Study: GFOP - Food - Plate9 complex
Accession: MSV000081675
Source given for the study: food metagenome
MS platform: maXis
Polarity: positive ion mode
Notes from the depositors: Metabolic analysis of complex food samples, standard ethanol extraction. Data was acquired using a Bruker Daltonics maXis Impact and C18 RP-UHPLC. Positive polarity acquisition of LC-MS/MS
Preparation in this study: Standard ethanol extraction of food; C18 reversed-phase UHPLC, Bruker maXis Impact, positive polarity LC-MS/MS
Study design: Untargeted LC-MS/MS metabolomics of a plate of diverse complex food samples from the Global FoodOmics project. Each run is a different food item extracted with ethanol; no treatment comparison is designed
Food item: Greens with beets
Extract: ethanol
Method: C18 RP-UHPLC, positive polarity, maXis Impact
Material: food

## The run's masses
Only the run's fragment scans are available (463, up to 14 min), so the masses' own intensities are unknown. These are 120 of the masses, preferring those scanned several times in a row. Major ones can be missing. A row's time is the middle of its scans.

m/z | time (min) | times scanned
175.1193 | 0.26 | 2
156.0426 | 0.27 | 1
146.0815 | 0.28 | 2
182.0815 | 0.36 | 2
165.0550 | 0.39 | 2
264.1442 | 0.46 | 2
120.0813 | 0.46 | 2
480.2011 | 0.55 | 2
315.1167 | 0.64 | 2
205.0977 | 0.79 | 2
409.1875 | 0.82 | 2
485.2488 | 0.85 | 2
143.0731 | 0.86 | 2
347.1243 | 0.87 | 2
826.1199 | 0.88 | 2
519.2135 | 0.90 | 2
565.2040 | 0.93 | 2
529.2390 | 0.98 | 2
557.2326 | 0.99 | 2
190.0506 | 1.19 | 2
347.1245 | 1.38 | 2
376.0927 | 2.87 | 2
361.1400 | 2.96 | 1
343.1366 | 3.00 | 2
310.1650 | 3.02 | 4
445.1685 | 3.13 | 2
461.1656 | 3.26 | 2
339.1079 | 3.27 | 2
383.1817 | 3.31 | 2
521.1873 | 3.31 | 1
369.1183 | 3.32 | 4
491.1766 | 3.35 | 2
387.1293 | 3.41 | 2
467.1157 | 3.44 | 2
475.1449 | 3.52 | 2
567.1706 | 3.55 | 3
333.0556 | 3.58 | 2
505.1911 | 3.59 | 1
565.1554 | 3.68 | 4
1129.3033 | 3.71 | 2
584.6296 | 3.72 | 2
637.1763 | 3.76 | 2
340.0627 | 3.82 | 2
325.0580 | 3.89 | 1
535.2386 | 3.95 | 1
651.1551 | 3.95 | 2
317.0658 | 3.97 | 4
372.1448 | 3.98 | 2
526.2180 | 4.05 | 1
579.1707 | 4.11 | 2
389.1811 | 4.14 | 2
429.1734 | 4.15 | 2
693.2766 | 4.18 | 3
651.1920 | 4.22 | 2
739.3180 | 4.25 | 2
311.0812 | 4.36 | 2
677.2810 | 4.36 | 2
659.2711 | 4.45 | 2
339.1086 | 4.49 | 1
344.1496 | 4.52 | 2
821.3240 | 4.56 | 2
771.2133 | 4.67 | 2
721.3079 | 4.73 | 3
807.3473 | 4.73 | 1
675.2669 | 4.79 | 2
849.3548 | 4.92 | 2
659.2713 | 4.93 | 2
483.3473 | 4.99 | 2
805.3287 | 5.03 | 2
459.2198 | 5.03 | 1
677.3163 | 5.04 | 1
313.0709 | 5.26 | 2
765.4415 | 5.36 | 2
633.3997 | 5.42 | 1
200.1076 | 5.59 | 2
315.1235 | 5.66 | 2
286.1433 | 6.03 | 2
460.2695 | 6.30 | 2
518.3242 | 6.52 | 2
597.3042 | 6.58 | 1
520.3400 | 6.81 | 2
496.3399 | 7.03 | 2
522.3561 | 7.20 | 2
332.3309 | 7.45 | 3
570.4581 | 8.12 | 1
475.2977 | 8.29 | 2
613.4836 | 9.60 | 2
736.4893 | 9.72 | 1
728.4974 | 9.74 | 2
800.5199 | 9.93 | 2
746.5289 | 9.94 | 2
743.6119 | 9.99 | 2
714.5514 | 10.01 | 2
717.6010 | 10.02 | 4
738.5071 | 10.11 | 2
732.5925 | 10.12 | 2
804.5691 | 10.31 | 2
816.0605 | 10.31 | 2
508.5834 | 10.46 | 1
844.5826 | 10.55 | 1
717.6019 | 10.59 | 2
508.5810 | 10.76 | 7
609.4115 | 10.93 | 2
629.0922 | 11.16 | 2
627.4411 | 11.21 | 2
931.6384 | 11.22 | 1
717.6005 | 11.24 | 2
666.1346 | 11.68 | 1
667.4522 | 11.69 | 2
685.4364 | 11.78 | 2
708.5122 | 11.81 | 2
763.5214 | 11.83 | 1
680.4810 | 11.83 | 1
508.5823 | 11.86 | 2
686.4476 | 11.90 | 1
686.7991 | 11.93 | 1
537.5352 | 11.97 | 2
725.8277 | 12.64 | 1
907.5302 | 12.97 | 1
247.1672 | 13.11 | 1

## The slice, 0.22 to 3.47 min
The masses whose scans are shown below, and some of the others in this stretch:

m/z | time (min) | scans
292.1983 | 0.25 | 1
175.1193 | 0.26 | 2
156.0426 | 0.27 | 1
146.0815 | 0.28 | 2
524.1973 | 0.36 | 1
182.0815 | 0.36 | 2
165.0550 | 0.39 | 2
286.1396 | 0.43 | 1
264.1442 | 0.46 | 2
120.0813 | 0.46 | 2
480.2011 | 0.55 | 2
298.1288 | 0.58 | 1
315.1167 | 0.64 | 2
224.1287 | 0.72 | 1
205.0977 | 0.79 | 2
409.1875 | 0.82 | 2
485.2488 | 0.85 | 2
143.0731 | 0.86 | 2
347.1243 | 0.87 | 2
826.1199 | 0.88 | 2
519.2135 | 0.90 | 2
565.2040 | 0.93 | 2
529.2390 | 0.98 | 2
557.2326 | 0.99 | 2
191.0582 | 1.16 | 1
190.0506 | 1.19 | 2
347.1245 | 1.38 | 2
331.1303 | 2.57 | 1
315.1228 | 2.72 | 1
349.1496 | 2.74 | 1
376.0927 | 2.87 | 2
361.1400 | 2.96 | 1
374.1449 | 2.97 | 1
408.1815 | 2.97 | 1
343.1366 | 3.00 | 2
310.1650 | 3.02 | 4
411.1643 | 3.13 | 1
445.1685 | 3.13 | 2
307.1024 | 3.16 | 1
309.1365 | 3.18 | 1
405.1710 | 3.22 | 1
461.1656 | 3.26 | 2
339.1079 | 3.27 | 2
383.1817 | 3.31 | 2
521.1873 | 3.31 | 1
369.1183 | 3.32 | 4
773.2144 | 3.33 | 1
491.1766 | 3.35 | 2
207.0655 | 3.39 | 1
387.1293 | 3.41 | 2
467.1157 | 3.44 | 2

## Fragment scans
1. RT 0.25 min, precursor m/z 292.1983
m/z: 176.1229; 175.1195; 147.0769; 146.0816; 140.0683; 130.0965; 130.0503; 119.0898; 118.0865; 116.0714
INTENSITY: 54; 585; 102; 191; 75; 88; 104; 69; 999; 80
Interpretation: Small ions: 147.0769 C5H11N2O3+, 118.0865 C5H12NO2+. Candidate ion formulas, none certain: C11H26N5O4+, score 0.45.

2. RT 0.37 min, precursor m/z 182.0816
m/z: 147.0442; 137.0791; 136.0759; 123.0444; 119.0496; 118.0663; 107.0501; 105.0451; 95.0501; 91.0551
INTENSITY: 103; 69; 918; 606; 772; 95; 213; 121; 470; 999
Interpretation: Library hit: Tyrosine; C9H11NO3; [M+H]+; NC(Cc1ccc(O)cc1)C(=O)O. Class: Carboxylic acids and derivatives.
Annotated peaks: 91.0551 C7H7+ benzyl/tropylium | 95.0501 C6H7O+ loss of C3H5NO2 | 107.0501 C7H7O+ hydroxybenzyl | 118.0663 C8H8N+ loss of CH2O2 + H2O | 119.0496 C8H7O+ loss of CH5NO2 | 123.0444 C7H7O2+ loss of C2H5NO | 136.0759 C8H10NO+ tyrosine immonium | 147.0442 C9H7O2+ loss of H2O + NH3

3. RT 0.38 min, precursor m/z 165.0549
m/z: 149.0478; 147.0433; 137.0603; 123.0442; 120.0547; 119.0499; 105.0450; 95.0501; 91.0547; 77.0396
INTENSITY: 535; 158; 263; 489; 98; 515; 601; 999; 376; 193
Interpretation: Elutes with scan 2, and together they fit one molecule, C9H11NO3, as [M+H]+ there and [M+H-NH3]+ here. So this ion is probably C9H9O3+.
Annotated peaks: 77.0396 C6H5+ loss of C3H4O3 | 91.0547 C7H7+ loss of C2H2O3 | 95.0501 C6H7O+ loss of C3H2O2 | 119.0499 C8H7O+ loss of CH2O2 | 123.0442 C7H7O2+ loss of C2H2O | 137.0603 C8H9O2+ loss of CO

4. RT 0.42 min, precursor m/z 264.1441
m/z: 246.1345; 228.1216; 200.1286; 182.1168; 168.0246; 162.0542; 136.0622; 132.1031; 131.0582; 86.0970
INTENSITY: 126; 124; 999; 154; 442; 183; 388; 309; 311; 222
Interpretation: Best ion formula, uncertain: C11H22NO6+. A better scan would help confirm this. (p = 0.86).
Annotated peaks: 86.0970 C5H12N+ | 132.1031 C6H14NO2+ | 200.1286 C10H18NO3+ loss of CH2O2 + H2O | 246.1345 C11H20NO5+ loss of H2O

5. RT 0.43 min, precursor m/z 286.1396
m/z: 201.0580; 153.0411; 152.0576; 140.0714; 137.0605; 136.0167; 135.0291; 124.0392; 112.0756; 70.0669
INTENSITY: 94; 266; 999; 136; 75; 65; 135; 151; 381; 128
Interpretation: Best ion formula, uncertain: C12H20N3O5+. The call may need more than this one scan.

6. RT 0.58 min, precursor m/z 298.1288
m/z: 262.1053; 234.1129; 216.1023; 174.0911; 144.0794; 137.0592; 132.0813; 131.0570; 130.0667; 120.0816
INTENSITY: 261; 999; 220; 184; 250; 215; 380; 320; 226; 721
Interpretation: Likely formula C14H19NO6 ([M+H]+, ion C14H20NO6+). (p = 0.97). Likely class: Carboxylic acids and derivatives.
Candidates for C14H19NO6 [M+H]+, with the chance of each: O=C(O)C(Cc1ccccc1)NCC1(O)OCC(O)C1O, p=0.28 | O=CC(NC(Cc1ccccc1)C(=O)O)C(O)C(O)CO (in silico), p=0.05 | O=C(O)C(Cc1ccccc1)N=CC(O)C(O)C(O)CO (in silico), p=0.03 | other, p=0.64
Annotated peaks: 120.0816 C8H10N+ | 132.0813 C9H10N+ | 174.0911 C11H12NO+ | 216.1023 C13H14NO2+ | 234.1129 C13H16NO3+ loss of CH2O2 + H2O

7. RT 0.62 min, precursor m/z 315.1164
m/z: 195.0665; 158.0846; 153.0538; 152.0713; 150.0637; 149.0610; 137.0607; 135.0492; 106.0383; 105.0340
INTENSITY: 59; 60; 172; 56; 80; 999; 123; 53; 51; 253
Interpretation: Small ions: 152.0713 C8H10NO2+, 137.0607 C8H9O2+. Candidate ion formulas, none certain: C11H20N2NaO7+, score 0.23.

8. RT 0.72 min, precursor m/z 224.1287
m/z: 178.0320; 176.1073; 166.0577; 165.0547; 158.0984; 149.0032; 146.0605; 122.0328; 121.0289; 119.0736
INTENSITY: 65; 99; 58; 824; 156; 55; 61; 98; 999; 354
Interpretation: Likely formula C12H18NO3 ([M]+, ion C12H18NO3+). (p = 0.78).
Candidates for C12H18NO3 [M]+, with the chance of each: 4-Hydroxybenzoylcholine, C[N+](C)(C)CCOC(=O)c1ccc(O)cc1, p=0.25 | other, p=0.75
Annotated peaks: 119.0736 C8H9N+• | 121.0289 C7H5O2+ | 146.0605 C9H8NO+ | 165.0547 C9H9O3+ loss of C3H9N | 176.1073 C11H14NO+ loss of CH4O2

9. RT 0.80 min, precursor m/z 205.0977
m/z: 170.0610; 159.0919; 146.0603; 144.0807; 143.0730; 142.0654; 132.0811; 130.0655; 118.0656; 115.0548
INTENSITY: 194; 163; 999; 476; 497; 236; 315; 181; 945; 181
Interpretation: Neutral formula C11H12N2O2 ([M+H]+); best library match Tryptophan, SMILES NC(Cc1c[nH]c2ccccc12)C(=O)O. Compound class: Indoles and derivatives.
Annotated peaks: 115.0548 C9H7+ loss of C2H6N2O2 | 118.0656 C8H8N+ loss of C3H5NO2 | 130.0655 C9H8N+ indolylmethyl (quinolinium) | 132.0811 C9H10N+ loss of C2H3NO2 | 142.0654 C10H8N+ loss of CH5NO2 | 143.0730 C10H9N+• | 144.0807 C10H10N+ loss of CH3NO2 | 146.0603 C9H8NO+ loss of C2H5NO | 159.0919 C10H11N2+ tryptophan immonium | 170.0610 C11H8NO+ loss of H2O + NH3

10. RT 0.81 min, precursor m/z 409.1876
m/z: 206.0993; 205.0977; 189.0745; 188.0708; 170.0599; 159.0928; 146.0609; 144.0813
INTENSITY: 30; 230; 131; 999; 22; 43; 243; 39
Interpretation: Elutes with scan 9, and the two masses fit one molecule, C11H12N2O2, as [M+H]+ there and [2M+H]+ here. That would make the ion C22H25N4O4+.
Annotated peaks: 146.0609 C9H8NO+ | 159.0928 C10H11N2+ | 188.0708 C11H10NO2+ | 205.0977 C11H13N2O2+

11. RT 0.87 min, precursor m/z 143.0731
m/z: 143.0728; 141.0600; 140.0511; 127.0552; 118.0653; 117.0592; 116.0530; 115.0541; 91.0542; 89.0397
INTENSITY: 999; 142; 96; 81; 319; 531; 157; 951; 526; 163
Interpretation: Small ions: 127.0552 C10H7+, 115.0541 C9H7+.

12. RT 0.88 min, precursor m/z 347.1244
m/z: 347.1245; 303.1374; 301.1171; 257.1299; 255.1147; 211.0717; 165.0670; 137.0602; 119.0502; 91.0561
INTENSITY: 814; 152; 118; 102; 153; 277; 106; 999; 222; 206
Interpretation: [M+H]+ of C17H18N2O6; a weak lead is Miraxanthin V, O=C(O)C1=CC(=CC=NCCc2ccc(O)c(O)c2)CC(C(=O)O)N1 or something close to it. (p = 0.51). Likely class: Carboxylic acids and derivatives.
Candidates for C17H18N2O6 [M+H]+, with the chance of each: Miraxanthin V, O=C(O)C1=CC(=CC=NCCc2ccc(O)c(O)c2)CC(C(=O)O)N1, p=0.44 | other, p=0.56
Annotated peaks: 119.0502 C8H7O+ | 137.0602 C8H9O2+ | 165.0670 C8H9N2O2+ | 211.0717 C9H11N2O4+ | 255.1147 C15H15N2O2+ loss of C2H4O4 | 257.1299 C15H17N2O2+ loss of C2H2O4 | 347.1245 C17H19N2O6+ precursor

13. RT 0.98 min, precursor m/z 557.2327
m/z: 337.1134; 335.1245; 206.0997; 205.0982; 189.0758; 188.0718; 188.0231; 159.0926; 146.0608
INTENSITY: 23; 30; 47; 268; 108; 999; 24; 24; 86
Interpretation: Candidate ion formulas, none certain: C29H37N2O7S+, score 0.34.

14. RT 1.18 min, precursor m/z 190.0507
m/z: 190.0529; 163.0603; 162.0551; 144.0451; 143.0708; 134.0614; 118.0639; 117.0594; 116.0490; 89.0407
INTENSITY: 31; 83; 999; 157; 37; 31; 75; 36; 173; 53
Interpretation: [M+H]+ of Kynurenic acid (C10H7NO3); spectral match. O=C(O)c1cc(O)c2ccccc2n1 The isomer 1-oxo-1,2-dihydroisoquinoline-3-carboxylic acid (O=C(O)c1cc2ccccc2c(=O)[nH]1) fits about as well. Compound class: Organoheterocyclic compounds / Quinolines and derivatives.
Annotated peaks: 116.0490 C8H6N+ loss of C2H2O3 | 134.0614 C8H8NO+ loss of C2O2 | 144.0451 C9H6NO+ loss of CH2O2 | 162.0551 C9H8NO2+ loss of CO

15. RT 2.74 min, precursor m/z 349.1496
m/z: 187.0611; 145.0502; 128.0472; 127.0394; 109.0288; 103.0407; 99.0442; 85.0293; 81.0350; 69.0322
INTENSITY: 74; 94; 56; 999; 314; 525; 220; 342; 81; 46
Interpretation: Ion formula C15H25O9+; adduct and structure open. (p = 1.00).
Annotated peaks: 85.0293 C4H5O2+ | 99.0442 C5H7O2+ | 109.0288 C6H5O2+ | 127.0394 C6H7O3+ | 145.0502 C6H9O4+ | 187.0611 C8H11O5+

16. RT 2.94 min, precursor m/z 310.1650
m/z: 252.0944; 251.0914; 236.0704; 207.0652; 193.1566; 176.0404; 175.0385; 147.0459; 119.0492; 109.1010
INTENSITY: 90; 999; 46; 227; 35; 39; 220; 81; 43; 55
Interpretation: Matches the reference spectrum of Sinapine. Formula C16H24NO5, ion [M]+, structure c1(C=CC(=O)OCC[N+](C)(C)C)cc(OC)c(O)c(OC)c1. Belongs to Cinnamic acids and derivatives.
Annotated peaks: 119.0492 C8H7O+ | 207.0652 C11H11O4+ | 251.0914 C13H15O5+ loss of C3H9N

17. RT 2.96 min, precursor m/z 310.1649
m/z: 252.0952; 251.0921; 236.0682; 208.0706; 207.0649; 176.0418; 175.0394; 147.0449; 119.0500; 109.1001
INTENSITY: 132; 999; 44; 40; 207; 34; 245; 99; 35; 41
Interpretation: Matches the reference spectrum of Sinapine. Formula C16H24NO5, ion [M]+, structure COc1cc(C=CC(=O)OCC[N+](C)(C)C)cc(OC)c1O. Compound class: Phenylpropanoids and polyketides > Cinnamic acids and derivatives.
Annotated peaks: 119.0500 C8H7O+ | 147.0449 C9H7O2+ coumaroyl acylium | 251.0921 C13H15O5+ loss of C3H9N

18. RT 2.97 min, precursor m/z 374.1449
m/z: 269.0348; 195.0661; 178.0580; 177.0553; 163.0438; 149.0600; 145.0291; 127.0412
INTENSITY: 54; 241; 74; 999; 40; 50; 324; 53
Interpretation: [M+NH4]+ of C16H20O9; a weak lead is COc1cc(C=CC(=O)O)ccc1OC1OC(CO)C(O)C(O)C1O or something close to it. (p = 0.60). Likely class: Organooxygen compounds.
Annotated peaks: 145.0291 C9H5O2+ | 149.0600 C9H9O2+ | 177.0553 C10H9O3+ | 195.0661 C10H11O4+

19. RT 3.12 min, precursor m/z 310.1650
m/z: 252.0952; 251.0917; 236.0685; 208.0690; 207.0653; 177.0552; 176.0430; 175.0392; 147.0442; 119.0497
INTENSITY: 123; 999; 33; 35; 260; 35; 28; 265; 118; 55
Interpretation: Level 2: Sinapine | C16H24NO5 | [M]+ | COc1cc(C=CC(=O)OCC[N+](C)(C)C)cc(OC)c1O. (Phenylpropanoids and polyketides / Cinnamic acids and derivatives).
Annotated peaks: 119.0497 C8H7O+ | 147.0442 C9H7O2+ coumaroyl acylium | 207.0653 C11H11O4+ | 251.0917 C13H15O5+ loss of C3H9N

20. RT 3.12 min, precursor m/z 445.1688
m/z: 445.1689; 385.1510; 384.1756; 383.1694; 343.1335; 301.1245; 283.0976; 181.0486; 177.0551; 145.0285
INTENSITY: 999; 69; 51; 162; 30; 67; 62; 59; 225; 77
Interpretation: Likely formula C18H30O11 ([M+Na]+, ion C18H30NaO11+). (p = 0.93).
Annotated peaks: 145.0285 C9H5O2+ | 177.0551 C10H9O3+ | 181.0486 C7H10NaO4+ | 383.1694 C17H28NaO8+ loss of CH2O3 | 385.1510 C18H25O9+ | 445.1689 C18H30NaO11+ precursor

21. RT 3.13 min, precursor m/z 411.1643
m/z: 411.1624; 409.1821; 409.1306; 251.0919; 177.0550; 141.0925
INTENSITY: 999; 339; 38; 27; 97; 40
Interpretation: Best ion formula, uncertain: C18H28NaO9+. A better scan would help confirm this.

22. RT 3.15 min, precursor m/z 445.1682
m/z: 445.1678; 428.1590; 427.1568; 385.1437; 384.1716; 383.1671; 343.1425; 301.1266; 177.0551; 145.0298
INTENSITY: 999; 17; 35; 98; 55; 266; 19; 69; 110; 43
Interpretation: Candidate ion formulas, none certain: C22H23F2N4O4+, score 0.27.

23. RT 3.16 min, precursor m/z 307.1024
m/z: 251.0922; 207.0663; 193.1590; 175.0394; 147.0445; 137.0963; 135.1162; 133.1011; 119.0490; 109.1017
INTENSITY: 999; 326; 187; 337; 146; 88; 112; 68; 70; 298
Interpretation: Unknown.

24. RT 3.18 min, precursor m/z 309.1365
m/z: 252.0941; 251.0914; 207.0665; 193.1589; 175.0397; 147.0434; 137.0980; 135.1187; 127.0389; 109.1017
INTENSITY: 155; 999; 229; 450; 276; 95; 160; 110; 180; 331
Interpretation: Small ions: 109.1017 C8H13+.

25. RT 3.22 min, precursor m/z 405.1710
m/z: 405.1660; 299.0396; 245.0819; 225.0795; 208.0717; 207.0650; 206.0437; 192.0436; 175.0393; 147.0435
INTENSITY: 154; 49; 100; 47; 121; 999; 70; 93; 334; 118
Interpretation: Unknown.

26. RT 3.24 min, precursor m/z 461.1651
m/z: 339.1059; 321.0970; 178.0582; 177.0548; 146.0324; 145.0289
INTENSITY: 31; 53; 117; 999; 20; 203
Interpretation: Likely formula C20H28O12 ([M+H]+, ion C20H29O12+). (p = 0.99).
Candidates for C20H28O12 [M+H]+, with the chance of each: COc1cc(C=CC(=O)OCC2OC(OCC(O)C(O)CO)C(O)C(O)C2O)ccc1O (in silico), p=0.23 | other, p=0.77
Annotated peaks: 145.0289 C9H5O2+ | 177.0548 C10H9O3+

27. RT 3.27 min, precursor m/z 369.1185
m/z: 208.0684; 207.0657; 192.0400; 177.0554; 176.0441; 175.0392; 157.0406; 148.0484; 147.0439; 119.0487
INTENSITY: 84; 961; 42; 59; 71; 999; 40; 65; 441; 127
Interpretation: Ion formula C17H21O9+; adduct and structure open. (p = 1.00). Likely class: Cinnamic acids and derivatives.
Annotated peaks: 119.0487 C8H7O+ | 147.0439 C9H7O2+ | 175.0392 C10H7O3+ | 177.0554 C10H9O3+ | 207.0657 C11H11O4+

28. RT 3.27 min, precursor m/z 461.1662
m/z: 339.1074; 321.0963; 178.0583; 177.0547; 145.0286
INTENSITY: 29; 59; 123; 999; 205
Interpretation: Likely formula C20H28O12 ([M+H]+, ion C20H29O12+). (p = 0.99).
Candidates for C20H28O12 [M+H]+, with the chance of each: COc1cc(C=CC(=O)OCC2OC(OCC(O)C(O)CO)C(O)C(O)C2O)ccc1O (in silico), p=0.23 | other, p=0.77
Annotated peaks: 145.0286 C9H5O2+ | 177.0547 C10H9O3+

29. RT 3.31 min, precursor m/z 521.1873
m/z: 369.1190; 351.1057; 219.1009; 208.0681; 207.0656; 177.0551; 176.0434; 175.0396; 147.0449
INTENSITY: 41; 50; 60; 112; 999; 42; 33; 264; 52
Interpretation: Likely formula C22H32O14 ([M+H]+, ion C22H33O14+). (p = 0.98). Likely class: Fatty Acyls.
Candidates for C22H32O14 [M+H]+, with the chance of each: COc1cc(C=CC(=O)OCC2OC(OCC(O)C(O)C(O)CO)C(O)C(O)C2O)cc(OC)c1O (in silico), p=0.21 | other, p=0.79
Annotated peaks: 147.0449 C9H7O2+ | 175.0396 C10H7O3+ | 177.0551 C10H9O3+ | 207.0656 C11H11O4+ | 369.1190 C17H21O9+

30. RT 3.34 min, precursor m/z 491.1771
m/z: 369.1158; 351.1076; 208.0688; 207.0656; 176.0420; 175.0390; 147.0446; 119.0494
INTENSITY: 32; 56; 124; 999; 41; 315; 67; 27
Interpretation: Likely formula C21H30O13 ([M+H]+, ion C21H31O13+). (p = 0.99).
Candidates for C21H30O13 [M+H]+, with the chance of each: COc1cc(C=CC(=O)OCC2OC(OCC(O)C(O)CO)C(O)C(O)C2O)cc(OC)c1O (in silico), p=0.20 | other, p=0.80
Annotated peaks: 147.0446 C9H7O2+ | 175.0390 C10H7O3+ | 207.0656 C11H11O4+

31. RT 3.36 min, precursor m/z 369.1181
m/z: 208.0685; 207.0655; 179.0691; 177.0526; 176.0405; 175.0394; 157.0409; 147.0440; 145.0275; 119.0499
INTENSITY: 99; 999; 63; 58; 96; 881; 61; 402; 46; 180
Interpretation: Ion formula C17H21O9+; adduct and structure open. (p = 1.00). Likely class: Cinnamic acids and derivatives.
Annotated peaks: 119.0499 C8H7O+ | 147.0440 C9H7O2+ | 175.0394 C10H7O3+ | 207.0655 C11H11O4+

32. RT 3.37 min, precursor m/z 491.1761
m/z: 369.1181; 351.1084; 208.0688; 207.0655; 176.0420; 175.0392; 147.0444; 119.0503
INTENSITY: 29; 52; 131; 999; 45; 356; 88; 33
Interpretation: Likely formula C21H30O13 ([M+H]+, ion C21H31O13+). (p = 0.99).
Candidates for C21H30O13 [M+H]+, with the chance of each: COc1cc(C=CC(=O)OCC2OC(OCC(O)C(O)CO)C(O)C(O)C2O)cc(OC)c1O (in silico), p=0.20 | other, p=0.80
Annotated peaks: 147.0444 C9H7O2+ | 175.0392 C10H7O3+ | 207.0655 C11H11O4+

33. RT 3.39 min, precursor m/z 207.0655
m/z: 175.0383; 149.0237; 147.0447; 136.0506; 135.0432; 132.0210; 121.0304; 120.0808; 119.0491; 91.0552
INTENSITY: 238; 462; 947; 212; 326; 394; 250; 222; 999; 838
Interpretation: Precursor ion composition C11H11O4+; no structure assigned.
Annotated peaks: 91.0552 C7H7+ | 119.0491 C8H7O+ loss of C3H4O3 | 147.0447 C9H7O2+ loss of C2H4O2 | 149.0237 C8H5O3+ loss of C3H6O

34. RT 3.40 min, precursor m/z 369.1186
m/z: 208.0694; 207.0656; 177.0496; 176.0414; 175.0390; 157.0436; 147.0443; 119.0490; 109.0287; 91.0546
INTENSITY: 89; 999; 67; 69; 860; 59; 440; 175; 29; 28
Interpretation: Ion formula C17H21O9+; adduct and structure open. (p = 1.00). Likely class: Cinnamic acids and derivatives.
Annotated peaks: 119.0490 C8H7O+ | 147.0443 C9H7O2+ | 175.0390 C10H7O3+ | 207.0656 C11H11O4+

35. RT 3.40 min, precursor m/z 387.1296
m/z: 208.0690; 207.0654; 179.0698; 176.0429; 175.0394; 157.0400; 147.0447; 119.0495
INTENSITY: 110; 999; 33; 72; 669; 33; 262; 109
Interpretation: Likely formula C17H22O10 ([M+H]+, ion C17H23O10+). (p = 0.99). Likely class: Cinnamic acids and derivatives.
Candidates for C17H22O10 [M+H]+, with the chance of each: COc1cc(C=CC(=O)OCC2OC(O)C(O)C(O)C2O)cc(OC)c1O, p=0.11 | Sinapoylhexoside, COc1cc(C=CC(=O)OC2OC(CO)C(O)C(O)C2O)cc(OC)c1O, p=0.10 | other, p=0.79
Annotated peaks: 119.0495 C8H7O+ | 147.0447 C9H7O2+ | 175.0394 C10H7O3+ | 207.0654 C11H11O4+

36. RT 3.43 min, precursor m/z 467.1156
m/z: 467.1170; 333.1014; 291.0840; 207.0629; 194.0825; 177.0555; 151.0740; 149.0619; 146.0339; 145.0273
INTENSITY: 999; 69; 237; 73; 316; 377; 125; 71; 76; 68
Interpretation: [M+Na]+ of C19H24O12; a weak lead is COc1cc(C=CC(=O)OCC(O)COC2OC(C(=O)O)C(O)C(O)C2O)ccc1O or something close to it. (p = 0.58). Likely class: Organooxygen compounds.
Candidates for C19H24O12 [M+Na]+, with the chance of each: COc1cc(C=CC(=O)OCC(O)COC2OC(C(=O)O)C(O)C(O)C2O)ccc1O, p=0.15 | COc1cc(C=CC(=O)OCC(CO)OC2OC(C(=O)O)C(O)C(O)C2O)ccc1O (in silico), p=0.03 | other, p=0.82
Annotated peaks: 145.0273 C7H6NaO2+ | 146.0339 C7H7NaO2+• | 151.0740 C7H12NaO2+ | 177.0555 C10H9O3+ | 207.0629 C9H12NaO4+ | 291.0840 C13H16NaO6+ | 467.1170 C19H24NaO12+ precursor

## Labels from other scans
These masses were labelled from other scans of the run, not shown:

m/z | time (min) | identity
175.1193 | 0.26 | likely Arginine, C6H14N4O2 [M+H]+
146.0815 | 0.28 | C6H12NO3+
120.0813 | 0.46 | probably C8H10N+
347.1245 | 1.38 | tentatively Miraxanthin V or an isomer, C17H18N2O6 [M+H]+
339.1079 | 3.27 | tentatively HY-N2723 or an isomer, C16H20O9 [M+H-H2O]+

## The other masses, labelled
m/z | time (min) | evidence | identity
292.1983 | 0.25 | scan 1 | unknown
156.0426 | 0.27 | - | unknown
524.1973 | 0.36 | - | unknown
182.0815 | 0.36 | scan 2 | putatively Tyrosine, C9H11NO3 [M+H]+
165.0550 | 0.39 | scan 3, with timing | probably [M+H-NH3]+ of the molecule that gives 182.0815 (putatively Tyrosine)
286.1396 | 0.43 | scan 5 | tentatively C12H20N3O5+
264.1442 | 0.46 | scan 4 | tentatively C11H22NO6+
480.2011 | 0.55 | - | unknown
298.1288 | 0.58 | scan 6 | probably C14H19NO6 [M+H]+
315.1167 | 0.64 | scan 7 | unknown
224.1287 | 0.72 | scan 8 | probably C12H18NO3 [M]+
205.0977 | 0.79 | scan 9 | putatively Tryptophan, C11H12N2O2 [M+H]+
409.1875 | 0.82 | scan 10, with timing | probably [2M+H]+ of the molecule that gives 205.0977 (putatively Tryptophan)
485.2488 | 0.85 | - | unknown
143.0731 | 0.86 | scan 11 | unknown
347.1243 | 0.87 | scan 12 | tentatively Miraxanthin V or an isomer, C17H18N2O6 [M+H]+
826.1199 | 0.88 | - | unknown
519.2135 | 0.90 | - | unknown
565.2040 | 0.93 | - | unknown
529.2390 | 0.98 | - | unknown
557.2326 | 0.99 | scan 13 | unknown
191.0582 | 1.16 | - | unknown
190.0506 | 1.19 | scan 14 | putatively Kynurenic acid or an isomer, C10H7NO3 [M+H]+
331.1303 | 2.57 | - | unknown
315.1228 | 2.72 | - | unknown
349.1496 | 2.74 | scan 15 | C15H25O9+
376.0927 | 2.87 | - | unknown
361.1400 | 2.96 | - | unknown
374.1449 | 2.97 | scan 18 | tentatively COc1cc(C=CC(=O)O)ccc1OC1OC(CO)C(O)C(O)C1O or an isomer, C16H20O9 [M+NH4]+
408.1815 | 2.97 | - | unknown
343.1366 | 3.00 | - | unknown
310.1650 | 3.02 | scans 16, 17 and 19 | putatively Sinapine, C16H24NO5 [M]+
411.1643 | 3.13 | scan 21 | tentatively C18H28NaO9+
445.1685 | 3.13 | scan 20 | probably C18H30O11 [M+Na]+
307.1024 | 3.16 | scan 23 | unknown
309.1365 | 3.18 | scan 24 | unknown
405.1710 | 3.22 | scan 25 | unknown
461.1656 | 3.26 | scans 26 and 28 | probably C20H28O12 [M+H]+
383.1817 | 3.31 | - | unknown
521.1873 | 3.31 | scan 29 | probably C22H32O14 [M+H]+
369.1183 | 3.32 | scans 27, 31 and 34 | C17H21O9+
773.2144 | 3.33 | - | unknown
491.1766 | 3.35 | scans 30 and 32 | probably C21H30O13 [M+H]+
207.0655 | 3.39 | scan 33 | C11H11O4+
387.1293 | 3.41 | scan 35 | probably C17H22O10 [M+H]+
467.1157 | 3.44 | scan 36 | tentatively COc1cc(C=CC(=O)OCC(O)COC2OC(C(=O)O)C(O)C(O)C2O)ccc1O or an isomer, C19H24O12 [M+Na]+

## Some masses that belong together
- At 0.36 min, 2 masses probably come from one molecule, putatively Tyrosine (C9H11NO3): 182.0815 [M+H]+ and 165.0550 [M+H-NH3]+.
- At 0.79 min, 2 masses probably come from one molecule, putatively Tryptophan (C11H12N2O2): 205.0977 [M+H]+ and 409.1875 [2M+H]+.